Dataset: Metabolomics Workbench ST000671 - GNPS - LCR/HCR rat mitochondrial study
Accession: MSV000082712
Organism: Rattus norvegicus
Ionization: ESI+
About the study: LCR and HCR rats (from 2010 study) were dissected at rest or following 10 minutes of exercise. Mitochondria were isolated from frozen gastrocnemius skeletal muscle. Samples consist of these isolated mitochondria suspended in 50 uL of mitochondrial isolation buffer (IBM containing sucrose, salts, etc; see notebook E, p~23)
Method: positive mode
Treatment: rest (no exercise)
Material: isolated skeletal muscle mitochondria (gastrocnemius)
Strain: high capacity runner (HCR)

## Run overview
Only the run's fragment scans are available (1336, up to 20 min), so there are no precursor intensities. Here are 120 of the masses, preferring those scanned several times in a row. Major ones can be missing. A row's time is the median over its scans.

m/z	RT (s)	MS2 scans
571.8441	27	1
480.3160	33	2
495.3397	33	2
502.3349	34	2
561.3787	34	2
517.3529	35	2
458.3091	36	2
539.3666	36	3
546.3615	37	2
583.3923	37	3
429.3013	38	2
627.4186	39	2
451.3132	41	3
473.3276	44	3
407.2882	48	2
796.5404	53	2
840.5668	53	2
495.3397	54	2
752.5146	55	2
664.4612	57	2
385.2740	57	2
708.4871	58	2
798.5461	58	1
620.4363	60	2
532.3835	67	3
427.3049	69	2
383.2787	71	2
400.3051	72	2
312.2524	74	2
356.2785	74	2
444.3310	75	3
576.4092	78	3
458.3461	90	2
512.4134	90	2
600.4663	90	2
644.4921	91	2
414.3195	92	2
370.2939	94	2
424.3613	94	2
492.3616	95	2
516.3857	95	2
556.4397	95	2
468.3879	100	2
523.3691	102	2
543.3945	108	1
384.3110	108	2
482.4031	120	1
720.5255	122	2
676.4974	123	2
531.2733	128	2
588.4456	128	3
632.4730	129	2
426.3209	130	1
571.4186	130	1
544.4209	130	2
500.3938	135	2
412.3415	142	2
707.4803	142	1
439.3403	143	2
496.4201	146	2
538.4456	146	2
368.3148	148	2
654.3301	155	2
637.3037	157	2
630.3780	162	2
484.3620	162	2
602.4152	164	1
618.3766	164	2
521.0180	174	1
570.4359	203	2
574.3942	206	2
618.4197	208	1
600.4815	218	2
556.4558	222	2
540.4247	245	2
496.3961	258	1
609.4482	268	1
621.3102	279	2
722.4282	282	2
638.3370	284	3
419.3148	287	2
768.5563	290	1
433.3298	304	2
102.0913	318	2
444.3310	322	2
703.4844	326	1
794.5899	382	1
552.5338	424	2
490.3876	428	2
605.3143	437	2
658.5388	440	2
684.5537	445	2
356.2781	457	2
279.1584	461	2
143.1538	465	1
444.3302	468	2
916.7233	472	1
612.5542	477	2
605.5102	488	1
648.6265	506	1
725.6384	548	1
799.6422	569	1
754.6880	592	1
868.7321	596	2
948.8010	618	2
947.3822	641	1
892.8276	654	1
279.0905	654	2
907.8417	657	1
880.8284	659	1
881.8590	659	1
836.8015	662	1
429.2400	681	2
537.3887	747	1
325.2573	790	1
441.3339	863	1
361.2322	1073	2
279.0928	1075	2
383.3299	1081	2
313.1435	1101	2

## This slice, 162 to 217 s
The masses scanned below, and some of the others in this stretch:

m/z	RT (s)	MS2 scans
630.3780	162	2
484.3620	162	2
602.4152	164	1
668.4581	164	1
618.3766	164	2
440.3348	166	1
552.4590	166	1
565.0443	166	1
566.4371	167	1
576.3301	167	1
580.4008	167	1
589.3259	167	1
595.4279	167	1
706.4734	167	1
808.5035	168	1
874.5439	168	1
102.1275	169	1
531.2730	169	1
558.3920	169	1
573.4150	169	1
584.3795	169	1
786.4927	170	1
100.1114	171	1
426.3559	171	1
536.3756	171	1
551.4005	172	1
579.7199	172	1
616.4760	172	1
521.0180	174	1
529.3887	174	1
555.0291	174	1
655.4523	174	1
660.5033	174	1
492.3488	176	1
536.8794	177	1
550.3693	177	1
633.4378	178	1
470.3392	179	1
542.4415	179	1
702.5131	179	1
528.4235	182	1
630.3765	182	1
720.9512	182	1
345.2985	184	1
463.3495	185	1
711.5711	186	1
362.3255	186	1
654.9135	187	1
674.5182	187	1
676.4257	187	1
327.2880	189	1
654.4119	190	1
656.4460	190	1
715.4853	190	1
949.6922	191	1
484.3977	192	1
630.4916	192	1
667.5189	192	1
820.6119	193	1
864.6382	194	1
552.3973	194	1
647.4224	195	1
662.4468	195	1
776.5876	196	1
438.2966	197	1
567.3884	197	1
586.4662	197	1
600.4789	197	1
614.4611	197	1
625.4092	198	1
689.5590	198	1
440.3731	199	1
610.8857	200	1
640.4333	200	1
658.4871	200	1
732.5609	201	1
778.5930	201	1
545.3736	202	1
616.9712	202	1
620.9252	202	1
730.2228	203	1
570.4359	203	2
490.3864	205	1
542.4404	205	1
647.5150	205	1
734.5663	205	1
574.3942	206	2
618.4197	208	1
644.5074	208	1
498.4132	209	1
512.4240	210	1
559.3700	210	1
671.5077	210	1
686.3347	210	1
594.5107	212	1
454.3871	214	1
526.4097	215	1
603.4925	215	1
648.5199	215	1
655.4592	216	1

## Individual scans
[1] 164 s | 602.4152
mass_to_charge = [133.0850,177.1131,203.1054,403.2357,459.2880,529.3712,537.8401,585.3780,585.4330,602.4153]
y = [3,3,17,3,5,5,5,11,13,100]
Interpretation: No confident formula. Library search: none.

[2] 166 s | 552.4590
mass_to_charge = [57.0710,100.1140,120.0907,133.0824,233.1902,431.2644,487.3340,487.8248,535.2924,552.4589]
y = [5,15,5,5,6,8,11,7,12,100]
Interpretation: No confident formula. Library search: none.

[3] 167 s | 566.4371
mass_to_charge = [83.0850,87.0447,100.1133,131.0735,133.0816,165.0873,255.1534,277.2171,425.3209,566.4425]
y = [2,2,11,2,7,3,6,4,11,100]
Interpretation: Fragments with one fitting formula: 87.0447 C4H7O2+, 83.0850 C6H11+. No confident formula. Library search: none.

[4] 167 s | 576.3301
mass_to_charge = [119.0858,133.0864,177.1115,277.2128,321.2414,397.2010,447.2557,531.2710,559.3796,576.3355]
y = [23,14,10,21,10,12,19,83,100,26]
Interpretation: Fragments with one fitting formula: 133.0864 C6H13O3+, 119.0858 C9H11+. No confident formula. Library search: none.

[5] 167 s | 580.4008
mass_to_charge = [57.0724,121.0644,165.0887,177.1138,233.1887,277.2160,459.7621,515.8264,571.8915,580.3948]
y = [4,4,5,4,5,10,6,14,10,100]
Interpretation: No confident formula. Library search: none.

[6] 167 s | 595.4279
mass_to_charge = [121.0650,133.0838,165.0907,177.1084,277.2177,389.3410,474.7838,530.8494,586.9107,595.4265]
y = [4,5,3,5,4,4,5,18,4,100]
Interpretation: Fragments with one fitting formula: 121.0650 C8H9O+. No confident formula. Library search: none.

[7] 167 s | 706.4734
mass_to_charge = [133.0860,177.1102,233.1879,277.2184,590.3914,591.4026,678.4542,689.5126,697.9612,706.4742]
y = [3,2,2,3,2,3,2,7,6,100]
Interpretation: No confident formula. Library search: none.

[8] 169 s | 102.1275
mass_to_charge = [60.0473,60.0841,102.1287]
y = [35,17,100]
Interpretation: Best ion formula, uncertain: C6H16N+.

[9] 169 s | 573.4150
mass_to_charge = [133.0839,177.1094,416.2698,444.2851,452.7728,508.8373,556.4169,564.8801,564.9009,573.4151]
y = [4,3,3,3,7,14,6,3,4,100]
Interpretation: No confident formula. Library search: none.

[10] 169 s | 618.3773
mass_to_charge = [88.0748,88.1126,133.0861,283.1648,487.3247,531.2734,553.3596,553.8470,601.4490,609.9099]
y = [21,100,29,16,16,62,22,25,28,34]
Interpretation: Fragments with one fitting formula: 88.1126 C5H14N+. No confident formula. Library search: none.

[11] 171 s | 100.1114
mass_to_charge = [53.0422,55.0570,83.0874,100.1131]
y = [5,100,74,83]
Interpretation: The ion is C6H14N+. A better scan would help confirm this.

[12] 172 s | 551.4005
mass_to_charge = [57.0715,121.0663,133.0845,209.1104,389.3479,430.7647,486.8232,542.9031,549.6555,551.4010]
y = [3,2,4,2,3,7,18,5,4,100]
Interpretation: Mass differences fit C6H10O5 to 389.3479. No confident formula. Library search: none.

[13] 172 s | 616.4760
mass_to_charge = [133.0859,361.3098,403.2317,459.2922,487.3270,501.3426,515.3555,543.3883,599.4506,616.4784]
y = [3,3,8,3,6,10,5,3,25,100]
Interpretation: C34H66NO8+; most likely C34H62O8 as [M+NH4]+. No structure assigned. Estimated probability 0.82. Class: Benzene and substituted derivatives.
Fragment ions: 403.2317 C20H35O8+; 487.3270 C26H47O8+; 501.3426 C27H49O8+; 543.3883 C30H55O8+; 599.4506 C34H63O8+; 616.4784 precursor

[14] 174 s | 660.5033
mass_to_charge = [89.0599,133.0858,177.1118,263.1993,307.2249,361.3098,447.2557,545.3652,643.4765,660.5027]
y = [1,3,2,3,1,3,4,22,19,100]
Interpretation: Formula only (level 4): C35H67N5O5, [M+Na]+.
Fragment ions: 263.1993 C15H28NaO2+; 307.2249 C17H32NaO3+; 545.3652 C28H50N4NaO5+; 643.4765 C35H64N4NaO5+; 660.5027 precursor

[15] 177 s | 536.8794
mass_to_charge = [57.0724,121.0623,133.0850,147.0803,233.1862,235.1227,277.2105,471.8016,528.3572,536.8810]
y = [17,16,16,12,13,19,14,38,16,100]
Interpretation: No confident formula. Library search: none.

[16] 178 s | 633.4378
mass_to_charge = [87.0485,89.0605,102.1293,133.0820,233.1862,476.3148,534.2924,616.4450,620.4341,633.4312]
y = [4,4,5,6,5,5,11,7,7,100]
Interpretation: Fragments with one fitting formula: 89.0605 C4H9O2+. No confident formula. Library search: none.

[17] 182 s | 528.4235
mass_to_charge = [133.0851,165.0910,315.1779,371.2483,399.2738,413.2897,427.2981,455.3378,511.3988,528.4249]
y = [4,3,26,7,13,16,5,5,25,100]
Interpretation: C30H58NO6+; most likely C30H54O6 as [M+NH4]+. No structure assigned. A better scan would help confirm this. Estimated probability 0.86.
Fragment ions: 165.0910 C10H13O2+; 399.2738 C22H39O6+; 413.2897 C23H41O6+; 455.3378 C26H47O6+; 511.3988 C30H55O6+; 528.4249 precursor

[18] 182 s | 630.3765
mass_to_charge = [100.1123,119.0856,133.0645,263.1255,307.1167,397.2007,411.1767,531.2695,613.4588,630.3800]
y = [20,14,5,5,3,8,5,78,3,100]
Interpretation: Fragments with one fitting formula: 119.0856 C9H11+, 100.1123 C6H14N+. No confident formula. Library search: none.

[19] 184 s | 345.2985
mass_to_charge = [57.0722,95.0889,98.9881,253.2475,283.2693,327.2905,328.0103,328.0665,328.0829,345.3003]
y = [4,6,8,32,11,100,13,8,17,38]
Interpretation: A weak lead: MG 17:0, C20H40O4, [M+H]+. A better scan would help confirm this. Estimated probability 0.50.
Fragment ions: 327.2905 C20H39O3+; 345.3003 precursor

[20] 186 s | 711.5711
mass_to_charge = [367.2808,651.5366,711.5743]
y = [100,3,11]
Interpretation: Elutes with scan 19, and the two masses fit one molecule, C20H40O4, as [M+H]+ there and [2M+Na]+ here. Likely the lipid MG 17:0 (C20H40O4, [2M+Na]+). This ion alone may not settle the call. Estimated probability 0.76.
Fragment ions: 367.2808 C20H40NaO4+; 711.5743 precursor

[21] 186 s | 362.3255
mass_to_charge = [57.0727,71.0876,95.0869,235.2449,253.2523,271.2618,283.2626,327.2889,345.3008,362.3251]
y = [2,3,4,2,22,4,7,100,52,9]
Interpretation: Comes out with scan 20, and the two masses fit one molecule, C20H40O4, as [2M+Na]+ there and [M+NH4]+ here. Likely the lipid MG 17:0 (C20H40O4, [M+NH4]+). Estimated probability 0.83.
Fragment ions: 253.2523 C17H33O+; 283.2626 C18H35O2+; 327.2889 C20H39O3+; 345.3008 C20H41O4+; 362.3251 precursor

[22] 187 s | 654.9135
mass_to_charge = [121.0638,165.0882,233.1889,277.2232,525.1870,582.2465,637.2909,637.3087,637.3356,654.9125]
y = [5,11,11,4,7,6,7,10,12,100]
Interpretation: No confident formula. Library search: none.

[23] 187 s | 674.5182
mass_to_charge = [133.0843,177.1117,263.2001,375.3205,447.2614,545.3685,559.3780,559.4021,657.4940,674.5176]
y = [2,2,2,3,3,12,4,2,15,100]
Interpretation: C37H72NO9+; most likely C37H68O9 as [M+NH4]+. No structure assigned. Estimated probability 0.80.
Fragment ions: 263.2001 C17H27O2+; 447.2614 C22H39O9+; 545.3685 C29H53O9+; 657.4940 C37H69O9+; 674.5176 precursor

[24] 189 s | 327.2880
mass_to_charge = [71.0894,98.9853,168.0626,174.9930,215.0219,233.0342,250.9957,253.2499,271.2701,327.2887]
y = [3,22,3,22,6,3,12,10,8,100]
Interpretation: Elutes with scan 20, and the two masses fit one molecule, C20H40O4, as [2M+Na]+ there and [M+H-H2O]+ here. That would make the ion C20H39O3+.

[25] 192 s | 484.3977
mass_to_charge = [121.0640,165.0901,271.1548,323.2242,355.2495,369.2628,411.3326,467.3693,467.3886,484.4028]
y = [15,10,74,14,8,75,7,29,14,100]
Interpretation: C28H54NO5+; most likely C28H50O5 as [M+NH4]+. No structure assigned. Estimated probability 0.81.
Fragment ions: 121.0640 C8H9O+; 271.1548 C14H23O5+; 355.2495 C20H35O5+; 369.2628 C21H37O5+; 484.4028 precursor

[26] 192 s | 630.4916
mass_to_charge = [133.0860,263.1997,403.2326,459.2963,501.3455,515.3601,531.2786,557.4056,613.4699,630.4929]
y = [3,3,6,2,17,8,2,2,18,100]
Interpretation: C35H68NO8+; most likely C35H64O8 as [M+NH4]+. No structure assigned. Estimated probability 0.81.
Fragment ions: 263.1997 C17H27O2+; 403.2326 C20H35O8+; 459.2963 C24H43O8+; 501.3455 C27H49O8+; 515.3601 C28H51O8+; 557.4056 C31H57O8+; 613.4699 C35H65O8+; 630.4929 precursor

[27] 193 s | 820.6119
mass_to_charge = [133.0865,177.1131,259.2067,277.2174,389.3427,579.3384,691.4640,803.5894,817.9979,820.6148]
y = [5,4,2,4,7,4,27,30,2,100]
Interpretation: C44H86NO12+; most likely C44H82O12 as [M+NH4]+. No structure assigned. Estimated probability 0.80.
Fragment ions: 259.2067 C18H27O+; 277.2174 C18H29O2+; 389.3427 C26H45O2+; 579.3384 C28H51O12+; 691.4640 C36H67O12+; 803.5894 C44H83O12+; 820.6148 precursor
Possible structures for C44H82O12 [M+NH4]+ (probability): CC(C)(C)CC(C)(C)c1ccc(OCCOCCOCCOCCOCCOCCOCCOCCOCCOCCOCCO)c(C(C)(C)CC(C)(C)C)c1 (in silico): 15%; something else: 85%

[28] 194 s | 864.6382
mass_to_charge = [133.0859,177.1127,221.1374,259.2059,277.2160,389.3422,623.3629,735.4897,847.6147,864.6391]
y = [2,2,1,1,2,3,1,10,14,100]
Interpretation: C46H90NO13+; most likely C46H86O13 as [M+NH4]+. No structure assigned. Estimated probability 0.81.
Fragment ions: 259.2059 C18H27O+; 277.2160 C18H29O2+; 389.3422 C26H45O2+; 623.3629 C30H55O13+; 735.4897 C38H71O13+; 847.6147 C46H87O13+; 864.6391 precursor
Possible structures for C46H86O13 [M+NH4]+ (probability): CC(C)(C)CC(C)(C)c1ccc(OCCOCCOCCOCCOCCOCCOCCOCCOCCOCCOCCOCCO)c(C(C)(C)CC(C)(C)C)c1 (in silico): 19%; something else: 81%

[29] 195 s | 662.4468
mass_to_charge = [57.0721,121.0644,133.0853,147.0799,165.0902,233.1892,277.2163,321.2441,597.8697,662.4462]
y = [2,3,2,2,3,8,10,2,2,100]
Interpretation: C34H64NO11+; most likely C34H60O11 as [M+NH4]+. No structure assigned. Estimated probability 0.88.
Fragment ions: 121.0644 C8H9O+; 133.0853 C6H13O3+; 147.0799 C10H11O+; 233.1892 C16H25O+; 277.2163 C18H29O2+; 321.2441 C20H33O3+; 662.4462 precursor
Possible structures for C34H60O11 [M+NH4]+ (probability): CCCCCCCCc1ccc(OCCOCCOCCOCCOCCOCCOCCOCCOCCC(=O)OC)cc1: 41%; CCCCCCCCc1ccc(OCCOCCOCCOCCOCCOCCOCCOCCOCCOC(C)=O)cc1: 8%; CCCCCCCCc1ccc(OCCOCCOCCOCCOCCOCCOCCOCCOCCOCC=O)cc1: 4%; COC(=O)CCOCCOCCOCCOCCOCCOCCOCCOCCOc1ccc(C(C)(C)CC(C)(C)C)cc1 (in silico): 3%; something else: 44%

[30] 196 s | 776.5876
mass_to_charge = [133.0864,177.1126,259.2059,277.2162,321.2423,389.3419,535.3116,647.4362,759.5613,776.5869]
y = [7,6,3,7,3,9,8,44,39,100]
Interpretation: Best ion formula, uncertain: C42H82NO11+. Estimated probability 0.67.
Fragment ions: 259.2059 C18H27O+; 277.2162 C18H29O2+; 321.2423 C20H33O3+; 389.3419 C26H45O2+; 535.3116 C26H47O11+; 647.4362 C34H63O11+; 759.5613 C42H79O11+; 776.5869 precursor
Possible structures for C42H78O11 [M+NH4]+ (probability): CC(C)(C)CC(C)(C)c1ccc(OCCOCCOCCOCCOCCOCCOCCOCCOCCOCCO)c(C(C)(C)CC(C)(C)C)c1 (in silico): 17%; something else: 83%

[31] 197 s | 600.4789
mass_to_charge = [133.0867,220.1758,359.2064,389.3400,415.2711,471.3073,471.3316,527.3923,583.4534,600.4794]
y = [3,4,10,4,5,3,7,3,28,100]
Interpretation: Mass differences fit NH3 to 583.4534. Fragments with one fitting formula: 133.0867 C6H13O3+. No confident formula. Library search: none.

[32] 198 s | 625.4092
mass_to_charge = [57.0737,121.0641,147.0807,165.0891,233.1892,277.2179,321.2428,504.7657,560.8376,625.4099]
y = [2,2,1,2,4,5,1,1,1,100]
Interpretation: No confident formula. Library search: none.

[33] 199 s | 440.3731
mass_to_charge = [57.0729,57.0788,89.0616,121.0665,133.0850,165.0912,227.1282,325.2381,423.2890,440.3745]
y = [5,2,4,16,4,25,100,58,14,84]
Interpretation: Ranked ion formulas (unconfirmed): C26H50NO4+, score 0.53. Top candidate: [M+H]+ of C26H49NO4. Assuming C26H50NO4+: fragment formulas: 325.2381 C19H33O4+, 227.1282 C12H19O4+, 165.0912 C10H13O2+. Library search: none.

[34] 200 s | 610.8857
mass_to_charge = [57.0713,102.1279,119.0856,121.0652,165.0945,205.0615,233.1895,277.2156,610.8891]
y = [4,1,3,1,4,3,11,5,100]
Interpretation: Fragments with one fitting formula: 121.0652 C8H9O+, 119.0856 C9H11+, 102.1279 C6H16N+. No confident formula. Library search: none.

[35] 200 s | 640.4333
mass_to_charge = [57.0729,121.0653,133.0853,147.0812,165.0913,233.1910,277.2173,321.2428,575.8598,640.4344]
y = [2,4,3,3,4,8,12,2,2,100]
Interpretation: Ranked ion formulas (unconfirmed): C35H63NO7P+, score 0.54. Top candidate: [M+H]+ of C35H62NO7P. Assuming C35H63NO7P+: fragment formulas: 321.2428 C20H33O3+, 277.2173 C18H29O2+, 233.1910 C16H25O+, 165.0913 C10H13O2+, 147.0812 C10H11O+, 121.0653 C8H9O+. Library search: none.

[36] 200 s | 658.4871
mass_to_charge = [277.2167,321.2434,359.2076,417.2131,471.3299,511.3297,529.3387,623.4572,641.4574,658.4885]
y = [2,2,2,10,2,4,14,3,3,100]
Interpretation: C36H68NO9+; most likely C36H64O9 as [M+NH4]+. No structure assigned. Estimated probability 0.73.
Fragment ions: 277.2167 C18H29O2+; 321.2434 C20H33O3+; 359.2076 C18H31O7+; 417.2131 C20H33O9+; 471.3299 C26H47O7+; 529.3387 C28H49O9+; 658.4885 precursor

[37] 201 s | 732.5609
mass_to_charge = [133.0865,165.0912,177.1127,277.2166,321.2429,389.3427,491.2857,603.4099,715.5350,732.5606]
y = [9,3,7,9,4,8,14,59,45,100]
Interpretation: Tentatively CC(C)(C)CC(C)(C)c1ccc(OCCOCCOCCOCCOCCOCCOCCOCCOCCO)c(C(C)(C)CC(C)(C)C)c1 (C40H74O10, [M+NH4]+). Estimated probability 0.68. Class: Benzene and substituted derivatives.
Fragment ions: 165.0912 C10H13O2+; 277.2166 C18H29O2+; 321.2429 C20H33O3+; 389.3427 C26H45O2+; 491.2857 C24H43O10+; 603.4099 C32H59O10+; 715.5350 C40H75O10+; 732.5606 precursor
Possible structures for C40H74O10 [M+NH4]+ (probability): CC(C)(C)CC(C)(C)c1ccc(OCCOCCOCCOCCOCCOCCOCCOCCOCCO)c(C(C)(C)CC(C)(C)C)c1: 68%; something else: 32%

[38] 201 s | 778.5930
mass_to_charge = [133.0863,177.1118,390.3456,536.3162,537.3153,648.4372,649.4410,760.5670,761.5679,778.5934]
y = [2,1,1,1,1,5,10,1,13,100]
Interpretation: Mass differences fit NH3 to 761.5679. Fragments with one fitting formula: 133.0863 C6H13O3+. No confident formula. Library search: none.

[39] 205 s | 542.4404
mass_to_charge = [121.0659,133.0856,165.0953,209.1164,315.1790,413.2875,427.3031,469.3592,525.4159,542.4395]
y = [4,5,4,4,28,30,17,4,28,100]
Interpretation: Best ion formula, uncertain: C31H60NO6+. A better scan would help confirm this. Estimated probability 0.76.
Fragment ions: 121.0659 C8H9O+; 209.1164 C12H17O3+; 315.1790 C16H27O6+; 525.4159 C31H57O6+; 542.4395 precursor

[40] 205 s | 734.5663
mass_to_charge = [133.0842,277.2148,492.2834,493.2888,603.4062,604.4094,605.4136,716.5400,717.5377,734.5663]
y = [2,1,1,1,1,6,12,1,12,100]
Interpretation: Best ion formula, uncertain: C40H78NO10+. What was isolated is the M+2 isotope of that ion. Estimated probability 0.70.

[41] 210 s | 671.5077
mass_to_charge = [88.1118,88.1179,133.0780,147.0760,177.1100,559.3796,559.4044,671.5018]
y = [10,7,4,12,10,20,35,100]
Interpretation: Fragments with one fitting formula: 147.0760 C5H11N2O3+, 88.1118 C5H14N+. No confident formula. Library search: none.

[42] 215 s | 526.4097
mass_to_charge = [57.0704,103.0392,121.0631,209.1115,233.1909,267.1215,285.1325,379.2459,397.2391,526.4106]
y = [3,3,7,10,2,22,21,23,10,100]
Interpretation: Fragments with one fitting formula: 103.0392 C4H7O3+, 57.0704 C4H9+. No confident formula. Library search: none.

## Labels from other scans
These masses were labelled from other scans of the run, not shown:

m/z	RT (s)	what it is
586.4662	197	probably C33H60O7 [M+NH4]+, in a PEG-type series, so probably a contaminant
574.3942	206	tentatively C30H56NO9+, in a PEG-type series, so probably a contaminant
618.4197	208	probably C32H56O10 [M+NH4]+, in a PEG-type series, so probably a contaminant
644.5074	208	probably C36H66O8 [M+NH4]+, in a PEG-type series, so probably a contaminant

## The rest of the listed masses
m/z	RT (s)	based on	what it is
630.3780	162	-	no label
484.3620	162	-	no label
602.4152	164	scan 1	no label
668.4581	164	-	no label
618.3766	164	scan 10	no label
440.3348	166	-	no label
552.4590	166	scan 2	no label
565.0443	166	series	likely an ethoxylated polymer, in a series 44.026 Da apart in neutral mass
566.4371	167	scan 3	no label
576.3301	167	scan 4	no label
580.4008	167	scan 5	no label
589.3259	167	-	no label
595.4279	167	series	likely an ethoxylated polymer, in a series 44.026 Da apart in neutral mass
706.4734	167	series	likely an ethoxylated polymer, in a series 44.026 Da apart in neutral mass
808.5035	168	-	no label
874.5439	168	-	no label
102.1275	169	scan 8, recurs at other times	tentatively C6H16N+ (perhaps background, or a peak's tail)
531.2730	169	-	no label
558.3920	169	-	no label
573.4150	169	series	likely an ethoxylated polymer, in a series 44.026 Da apart in neutral mass
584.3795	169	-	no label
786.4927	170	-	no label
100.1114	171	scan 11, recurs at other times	probably C6H14N+ (perhaps background, or a peak's tail)
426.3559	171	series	likely an ethoxylated polymer, in a series 44.026 Da apart in neutral mass
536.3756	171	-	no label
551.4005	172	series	likely an ethoxylated polymer, in a series 44.026 Da apart in neutral mass
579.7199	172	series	likely an ethoxylated polymer, in a series 44.026 Da apart in neutral mass
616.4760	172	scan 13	probably C34H62O8 [M+NH4]+, in a PEG-type series, so probably a contaminant
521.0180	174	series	likely an ethoxylated polymer, in a series 44.026 Da apart in neutral mass
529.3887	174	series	likely an ethoxylated polymer, in a series 44.026 Da apart in neutral mass
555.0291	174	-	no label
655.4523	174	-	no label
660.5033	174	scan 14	probably C35H67N5O5 [M+Na]+
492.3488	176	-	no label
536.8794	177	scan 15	no label
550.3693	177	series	likely an ethoxylated polymer, in a series 44.026 Da apart in neutral mass
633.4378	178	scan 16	no label
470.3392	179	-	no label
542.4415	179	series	likely an ethoxylated polymer, in a series 44.026 Da apart in neutral mass
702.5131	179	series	likely an ethoxylated polymer, in a series 44.026 Da apart in neutral mass
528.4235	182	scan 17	probably C30H54O6 [M+NH4]+, in a PEG-type series, so probably a contaminant
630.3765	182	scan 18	no label
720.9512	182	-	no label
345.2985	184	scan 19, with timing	probably [M+H]+ of the molecule that gives 362.3255 (likely MG 17:0)
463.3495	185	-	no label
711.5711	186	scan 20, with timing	probably [2M+Na]+ of the molecule that gives 362.3255 (likely MG 17:0)
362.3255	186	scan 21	likely MG 17:0, C20H40O4 [M+NH4]+
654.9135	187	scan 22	no label
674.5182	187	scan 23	probably C37H68O9 [M+NH4]+, in a PEG-type series, so probably a contaminant
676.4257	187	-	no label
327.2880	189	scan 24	tentatively C20H39O3+
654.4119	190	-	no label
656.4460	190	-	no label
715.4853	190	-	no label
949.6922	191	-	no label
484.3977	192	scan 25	probably C28H50O5 [M+NH4]+, in a PEG-type series, so probably a contaminant
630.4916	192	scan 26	probably C35H64O8 [M+NH4]+, in a PEG-type series, so probably a contaminant
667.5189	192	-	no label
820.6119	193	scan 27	probably C44H82O12 [M+NH4]+, in a PEG-type series, so probably a contaminant
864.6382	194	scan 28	probably C46H86O13 [M+NH4]+, in a PEG-type series, so probably a contaminant
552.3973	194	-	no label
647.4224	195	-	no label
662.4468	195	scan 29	probably C34H60O11 [M+NH4]+, in a PEG-type series, so probably a contaminant
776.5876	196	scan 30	tentatively C42H82NO11+, in a PEG-type series, so probably a contaminant
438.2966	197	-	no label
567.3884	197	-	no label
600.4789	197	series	likely an ethoxylated polymer, in a series 44.026 Da apart in neutral mass
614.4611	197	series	likely an ethoxylated polymer, in a series 44.026 Da apart in neutral mass
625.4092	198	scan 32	no label
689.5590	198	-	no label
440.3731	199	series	likely an ethoxylated polymer, in a series 44.026 Da apart in neutral mass
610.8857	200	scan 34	no label
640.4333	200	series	likely an ethoxylated polymer, in a series 44.026 Da apart in neutral mass
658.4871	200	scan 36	probably C36H64O9 [M+NH4]+, in a PEG-type series, so probably a contaminant
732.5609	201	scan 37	tentatively CC(C)(C)CC(C)(C)c1ccc(OCCOCCOCCOCCOCCOCCOCCOCCOCCO)c(C(C)(C)CC(C)(C)C)c1, C40H74O10 [M+NH4]+, usually a lab contaminant
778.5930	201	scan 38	no label
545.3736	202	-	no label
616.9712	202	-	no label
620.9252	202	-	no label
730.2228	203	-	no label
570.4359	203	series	likely an ethoxylated polymer, in a series 44.026 Da apart in neutral mass
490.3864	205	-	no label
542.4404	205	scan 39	tentatively C31H60NO6+, in a PEG-type series, so probably a contaminant
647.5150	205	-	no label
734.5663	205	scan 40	perhaps an isotope peak of C40H78NO10+
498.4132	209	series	likely an ethoxylated polymer, in a series 44.026 Da apart in neutral mass
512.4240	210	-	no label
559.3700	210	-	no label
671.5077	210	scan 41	no label
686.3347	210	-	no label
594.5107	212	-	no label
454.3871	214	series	likely an ethoxylated polymer, in a series 44.026 Da apart in neutral mass
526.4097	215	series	likely an ethoxylated polymer, in a series 44.026 Da apart in neutral mass
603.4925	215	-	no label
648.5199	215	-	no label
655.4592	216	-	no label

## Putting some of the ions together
- At 186 s, 3 masses probably come from one molecule, likely MG 17:0 (C20H40O4): 362.3255 [M+NH4]+, 345.2985 [M+H]+ and 711.5711 [2M+Na]+.